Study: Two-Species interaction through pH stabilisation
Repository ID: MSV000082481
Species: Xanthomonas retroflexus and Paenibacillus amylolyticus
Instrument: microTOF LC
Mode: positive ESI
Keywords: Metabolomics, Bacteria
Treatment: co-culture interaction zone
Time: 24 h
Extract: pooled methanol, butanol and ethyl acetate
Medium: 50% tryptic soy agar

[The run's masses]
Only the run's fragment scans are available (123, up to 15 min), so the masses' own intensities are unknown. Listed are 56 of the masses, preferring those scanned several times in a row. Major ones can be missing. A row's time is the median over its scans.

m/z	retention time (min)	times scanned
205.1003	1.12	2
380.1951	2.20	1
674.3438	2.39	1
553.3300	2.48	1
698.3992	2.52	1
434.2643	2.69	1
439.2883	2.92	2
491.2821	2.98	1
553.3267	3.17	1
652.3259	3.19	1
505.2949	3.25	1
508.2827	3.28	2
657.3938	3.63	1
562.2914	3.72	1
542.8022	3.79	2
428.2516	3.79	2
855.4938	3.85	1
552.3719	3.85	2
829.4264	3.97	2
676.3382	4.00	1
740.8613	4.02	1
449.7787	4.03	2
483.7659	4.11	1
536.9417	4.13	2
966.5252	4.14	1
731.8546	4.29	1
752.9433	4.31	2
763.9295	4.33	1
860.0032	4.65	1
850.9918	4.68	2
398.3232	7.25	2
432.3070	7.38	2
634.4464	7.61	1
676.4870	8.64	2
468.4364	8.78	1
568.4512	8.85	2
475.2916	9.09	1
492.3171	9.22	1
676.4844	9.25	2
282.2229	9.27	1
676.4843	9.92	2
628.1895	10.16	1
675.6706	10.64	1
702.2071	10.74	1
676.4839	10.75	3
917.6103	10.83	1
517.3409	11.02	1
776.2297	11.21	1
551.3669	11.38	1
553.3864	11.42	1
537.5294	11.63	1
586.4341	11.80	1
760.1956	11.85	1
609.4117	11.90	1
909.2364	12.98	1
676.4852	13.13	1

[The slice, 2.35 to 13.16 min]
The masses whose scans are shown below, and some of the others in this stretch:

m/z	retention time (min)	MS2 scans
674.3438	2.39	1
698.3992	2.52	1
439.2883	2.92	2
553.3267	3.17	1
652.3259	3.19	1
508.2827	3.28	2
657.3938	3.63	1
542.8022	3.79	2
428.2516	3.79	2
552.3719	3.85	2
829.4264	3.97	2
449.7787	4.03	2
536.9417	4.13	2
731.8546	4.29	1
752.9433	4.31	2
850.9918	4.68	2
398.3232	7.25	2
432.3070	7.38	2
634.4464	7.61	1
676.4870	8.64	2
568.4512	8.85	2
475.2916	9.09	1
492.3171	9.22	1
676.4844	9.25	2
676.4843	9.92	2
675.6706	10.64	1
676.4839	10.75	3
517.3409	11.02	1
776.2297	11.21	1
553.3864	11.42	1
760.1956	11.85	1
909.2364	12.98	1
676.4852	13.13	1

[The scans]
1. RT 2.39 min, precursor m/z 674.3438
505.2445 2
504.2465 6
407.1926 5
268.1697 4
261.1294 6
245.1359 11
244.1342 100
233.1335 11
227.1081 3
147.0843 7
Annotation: Ion C32H48N7O9+, likely [M+H]+ of C32H47N7O9; structure open. (p = 0.97).
Possible structures for C32H47N7O9 [M+H]+ (probability):
CC(N)C(=O)NC(C(=O)N1CCCC1C(=O)NC(Cc1ccc(O)cc1)C(=O)N1CCCC1C(=O)NC(CCC(N)=O)C(=O)O)C(C)C (45%)
none of these (55%)
Peak assignments:
233.1335: C18H17+

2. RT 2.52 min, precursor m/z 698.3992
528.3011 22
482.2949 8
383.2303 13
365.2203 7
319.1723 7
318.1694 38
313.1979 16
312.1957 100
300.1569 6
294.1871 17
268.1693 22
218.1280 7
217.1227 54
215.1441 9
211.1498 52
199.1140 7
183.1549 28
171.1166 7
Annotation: Ion C32H56N7O10+, likely [M+H]+ of C32H55N7O10; structure open. (p = 0.98). Likely class: Polypeptides.
Peak assignments:
171.1166: C13H15+
211.1498: C16H19+
215.1441: C15H19O+

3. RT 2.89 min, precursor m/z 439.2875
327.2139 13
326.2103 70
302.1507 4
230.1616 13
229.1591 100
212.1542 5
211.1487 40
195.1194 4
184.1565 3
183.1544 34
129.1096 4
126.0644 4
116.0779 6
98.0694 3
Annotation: Ion C22H39N4O5+, likely [M+H]+ of C22H38N4O5; structure open. (p = 0.97). Likely class: Polypeptides.
Possible structures for C22H38N4O5 [M+H]+ (probability):
CC(C)CC(N)C(=O)N1CCCC1C(=O)N1CCCC1C(=O)NC(CC(C)C)C(=O)O (13%)
CCC(C)C(N)C(=O)N1CCCC1C(=O)N1CCCC1C(=O)NC(CC(C)C)C(=O)O (in silico) (6%)
CCC(C)C(N)C(=O)N1CCCC1C(=O)N1CCCC1C(=O)NC(C(=O)O)C(C)CC (in silico) (5%)
CCC(C)C(NC(=O)C1CCCN1C(=O)C1CCCN1C(=O)C(N)CC(C)C)C(=O)O (in silico) (4%)
none of these (72%)
Peak assignments:
211.1487: C16H19+
229.1591: C16H21O+

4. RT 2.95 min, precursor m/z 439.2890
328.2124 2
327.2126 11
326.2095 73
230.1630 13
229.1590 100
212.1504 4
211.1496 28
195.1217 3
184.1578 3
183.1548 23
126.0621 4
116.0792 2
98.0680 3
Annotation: Ion C22H39N4O5+, likely [M+H]+ of C22H38N4O5; structure open. (p = 0.98). Likely class: Polypeptides.
Possible structures for C22H38N4O5 [M+H]+ (probability):
CC(C)CC(N)C(=O)N1CCCC1C(=O)N1CCCC1C(=O)NC(CC(C)C)C(=O)O (13%)
CCC(C)C(N)C(=O)N1CCCC1C(=O)N1CCCC1C(=O)NC(CC(C)C)C(=O)O (in silico) (6%)
CCC(C)C(N)C(=O)N1CCCC1C(=O)N1CCCC1C(=O)NC(C(=O)O)C(C)CC (in silico) (5%)
CCC(C)C(NC(=O)C1CCCN1C(=O)C1CCCN1C(=O)C(N)CC(C)C)C(=O)O (in silico) (4%)
none of these (72%)
Peak assignments:
211.1496: C16H19+
229.1590: C16H21O+

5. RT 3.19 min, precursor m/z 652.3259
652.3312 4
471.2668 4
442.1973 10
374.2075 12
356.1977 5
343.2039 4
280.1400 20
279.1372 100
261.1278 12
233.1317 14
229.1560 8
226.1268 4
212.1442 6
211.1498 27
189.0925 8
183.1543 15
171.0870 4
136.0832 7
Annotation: Ion C34H46N5O8+, likely [M+H]+ of C34H45N5O8; structure open. (p = 0.96).
Possible structures for C34H45N5O8 [M+H]+ (probability):
CC(C)CC(N)C(=O)N1CCCC1C(=O)NC(Cc1ccc(O)cc1)C(=O)N1CCCC1C(=O)NC(Cc1ccc(O)cc1)C(=O)O (46%)
CCC(C)C(N)C(=O)N1CCCC1C(=O)NC(Cc1ccc(O)cc1)C(=O)N1CCCC1C(=O)NC(Cc1ccc(O)cc1)C(=O)O (in silico) (6%)
none of these (48%)
Peak assignments:
189.0925: C12H13O2+
211.1498: C16H19+
212.1442: C15H18N+
229.1560: C11H21N2O3+
652.3312: C34H46N5O8+ (precursor)

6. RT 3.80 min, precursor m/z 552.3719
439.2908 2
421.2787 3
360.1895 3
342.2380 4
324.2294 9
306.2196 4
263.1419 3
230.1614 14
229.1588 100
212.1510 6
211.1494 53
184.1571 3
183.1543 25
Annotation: Ion C28H50N5O6+, likely [M+H]+ of C28H49N5O6; structure open. (p = 0.93). Likely class: Carboxylic acids and derivatives.
Possible structures for C28H49N5O6 [M+H]+ (probability):
CCC(C)C(N)C(=O)N1CCCC1C(=O)NC(C(=O)N1CCCC1C(=O)NC(C(=O)O)C(C)CC)C(C)CC (in silico) (15%)
CC(C)CC(N)C(=O)N1CCCC1C(=O)NC(CC(C)C)C(=O)N1CCCC1C(=O)NC(CC(C)C)C(=O)O (7%)
none of these (78%)
Peak assignments:
211.1494: C16H19+
229.1588: C16H21O+
306.2196: C17H28N3O2+

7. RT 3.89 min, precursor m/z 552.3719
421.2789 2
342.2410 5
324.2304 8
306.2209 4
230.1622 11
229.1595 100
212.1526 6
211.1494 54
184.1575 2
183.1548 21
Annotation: Ion C28H50N5O6+, likely [M+H]+ of C28H49N5O6; structure open. (p = 0.93). Likely class: Carboxylic acids and derivatives.
Possible structures for C28H49N5O6 [M+H]+ (probability):
CCC(C)C(N)C(=O)N1CCCC1C(=O)NC(C(=O)N1CCCC1C(=O)NC(C(=O)O)C(C)CC)C(C)CC (in silico) (15%)
CC(C)CC(N)C(=O)N1CCCC1C(=O)NC(CC(C)C)C(=O)N1CCCC1C(=O)NC(CC(C)C)C(=O)O (7%)
none of these (78%)
Peak assignments:
211.1494: C16H19+
229.1595: C16H21O+
306.2209: C17H28N3O2+
324.2304: C17H30N3O3+

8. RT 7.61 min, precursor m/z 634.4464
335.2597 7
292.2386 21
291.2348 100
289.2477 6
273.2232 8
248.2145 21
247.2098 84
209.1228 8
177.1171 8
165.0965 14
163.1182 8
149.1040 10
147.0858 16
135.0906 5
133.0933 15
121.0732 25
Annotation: Ion formula C33H64NO10+; adduct and structure open. (p = 0.99). Likely class: Phenol ethers.
Peak assignments:
247.2098: C17H27O+
273.2232: C19H29O+
291.2348: C19H31O2+
335.2597: C21H35O3+

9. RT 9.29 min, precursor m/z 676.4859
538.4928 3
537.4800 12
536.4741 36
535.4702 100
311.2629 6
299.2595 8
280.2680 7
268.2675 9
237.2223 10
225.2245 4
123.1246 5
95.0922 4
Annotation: Ion C36H71NO8P+, likely [M+H]+ of C36H70NO8P; structure open. (p = 0.98). Likely class: Glycerophospholipids.
Peak assignments:
225.2245: C15H29O+
237.2223: C16H29O+
268.2675: C17H34NO+
280.2680: C18H34NO+
299.2595: C18H35O3+

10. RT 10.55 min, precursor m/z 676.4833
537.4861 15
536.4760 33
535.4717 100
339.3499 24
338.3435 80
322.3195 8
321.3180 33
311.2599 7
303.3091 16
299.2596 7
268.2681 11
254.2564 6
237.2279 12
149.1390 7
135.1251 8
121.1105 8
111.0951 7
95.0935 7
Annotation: Ion C36H71NO8P+, likely [M+H]+ of C36H70NO8P; structure open. (p = 0.90). Likely class: Glycerophospholipids.
Peak assignments:
268.2681: C17H34NO+
299.2596: C18H35O3+
303.3091: C22H39+
311.2599: C19H35O3+
321.3180: C22H41O+
338.3435: C22H44NO+
535.4717: C34H63O4+

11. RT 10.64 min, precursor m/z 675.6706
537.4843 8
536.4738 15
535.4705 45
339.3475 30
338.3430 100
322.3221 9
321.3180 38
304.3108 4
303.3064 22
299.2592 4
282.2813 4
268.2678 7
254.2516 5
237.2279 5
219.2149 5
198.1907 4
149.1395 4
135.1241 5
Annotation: Ion formula C44H87N2O2+; adduct and structure open. (p = 0.99).
Peak assignments:
254.2516: C16H32NO+
268.2678: C17H34NO+
282.2813: C18H36NO+
303.3064: C22H39+
321.3180: C22H41O+
338.3430: C22H44NO+

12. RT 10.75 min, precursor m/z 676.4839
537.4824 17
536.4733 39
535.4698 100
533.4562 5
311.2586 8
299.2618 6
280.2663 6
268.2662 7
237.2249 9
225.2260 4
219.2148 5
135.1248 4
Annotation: Ion C36H71NO8P+, likely [M+H]+ of C36H70NO8P; structure open. (p = 0.98). Likely class: Glycerophospholipids.
Peak assignments:
237.2249: C16H29O+
268.2662: C17H34NO+
280.2663: C18H34NO+
299.2618: C18H35O3+
311.2586: C19H35O3+

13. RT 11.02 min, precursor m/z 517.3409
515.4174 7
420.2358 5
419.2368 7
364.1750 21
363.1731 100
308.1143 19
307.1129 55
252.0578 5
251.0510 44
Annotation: Ion C31H50O4P+, likely [M+H]+ of C31H49O4P; structure open. (p = 0.95). Likely class: Organic phosphoric acids and derivatives.
Possible structures for C31H49O4P [M+H]+ (probability):
CC(C)OP(=O)(Oc1ccc(C(C)(C)C)cc1C(C)(C)C)Oc1ccc(C(C)(C)C)cc1C(C)(C)C (in silico) (14%)
CCCOP(=O)(Oc1ccc(C(C)(C)C)cc1C(C)(C)C)Oc1ccc(C(C)(C)C)cc1C(C)(C)C (in silico) (6%)
none of these (80%)
Peak assignments:
307.1129: C16H20O4P+
363.1731: C20H28O4P+
419.2368: C24H36O4P+ loss of C7H14

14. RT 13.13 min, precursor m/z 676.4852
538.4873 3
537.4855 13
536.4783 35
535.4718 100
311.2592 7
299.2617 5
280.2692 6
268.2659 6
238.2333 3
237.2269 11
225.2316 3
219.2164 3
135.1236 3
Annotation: Ion C36H71NO8P+, likely [M+H]+ of C36H70NO8P; structure open. (p = 0.96). Likely class: Glycerophospholipids.
Peak assignments:
268.2659: C17H34NO+
299.2617: C18H35O3+
311.2592: C19H35O3+
535.4718: C34H63O4+
536.4783: C30H67NO4P+

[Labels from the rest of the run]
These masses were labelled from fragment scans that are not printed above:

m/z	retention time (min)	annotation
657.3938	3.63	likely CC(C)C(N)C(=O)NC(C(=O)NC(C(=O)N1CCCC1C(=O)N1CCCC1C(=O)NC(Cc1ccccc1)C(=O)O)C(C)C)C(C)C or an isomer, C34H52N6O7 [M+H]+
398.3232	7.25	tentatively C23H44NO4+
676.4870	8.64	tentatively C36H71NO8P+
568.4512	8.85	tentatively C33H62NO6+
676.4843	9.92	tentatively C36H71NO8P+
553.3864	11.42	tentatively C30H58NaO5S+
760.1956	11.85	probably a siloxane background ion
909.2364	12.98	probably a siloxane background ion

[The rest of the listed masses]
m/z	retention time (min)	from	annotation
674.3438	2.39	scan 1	probably C32H47N7O9 [M+H]+
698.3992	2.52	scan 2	probably C32H55N7O10 [M+H]+
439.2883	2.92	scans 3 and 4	probably C22H38N4O5 [M+H]+
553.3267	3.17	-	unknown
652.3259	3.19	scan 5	probably C34H45N5O8 [M+H]+
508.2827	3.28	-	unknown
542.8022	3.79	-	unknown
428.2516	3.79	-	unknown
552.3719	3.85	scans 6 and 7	probably C28H49N5O6 [M+H]+
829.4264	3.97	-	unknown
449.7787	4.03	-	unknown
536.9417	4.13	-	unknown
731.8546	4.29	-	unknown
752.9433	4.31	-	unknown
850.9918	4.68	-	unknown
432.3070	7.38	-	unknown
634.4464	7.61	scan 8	C33H64NO10+
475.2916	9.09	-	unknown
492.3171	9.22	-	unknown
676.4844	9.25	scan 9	probably C36H70NO8P [M+H]+
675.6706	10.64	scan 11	C44H87N2O2+
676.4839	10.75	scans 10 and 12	probably C36H70NO8P [M+H]+
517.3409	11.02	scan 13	probably C31H49O4P [M+H]+
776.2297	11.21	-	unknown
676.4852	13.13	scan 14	probably C36H70NO8P [M+H]+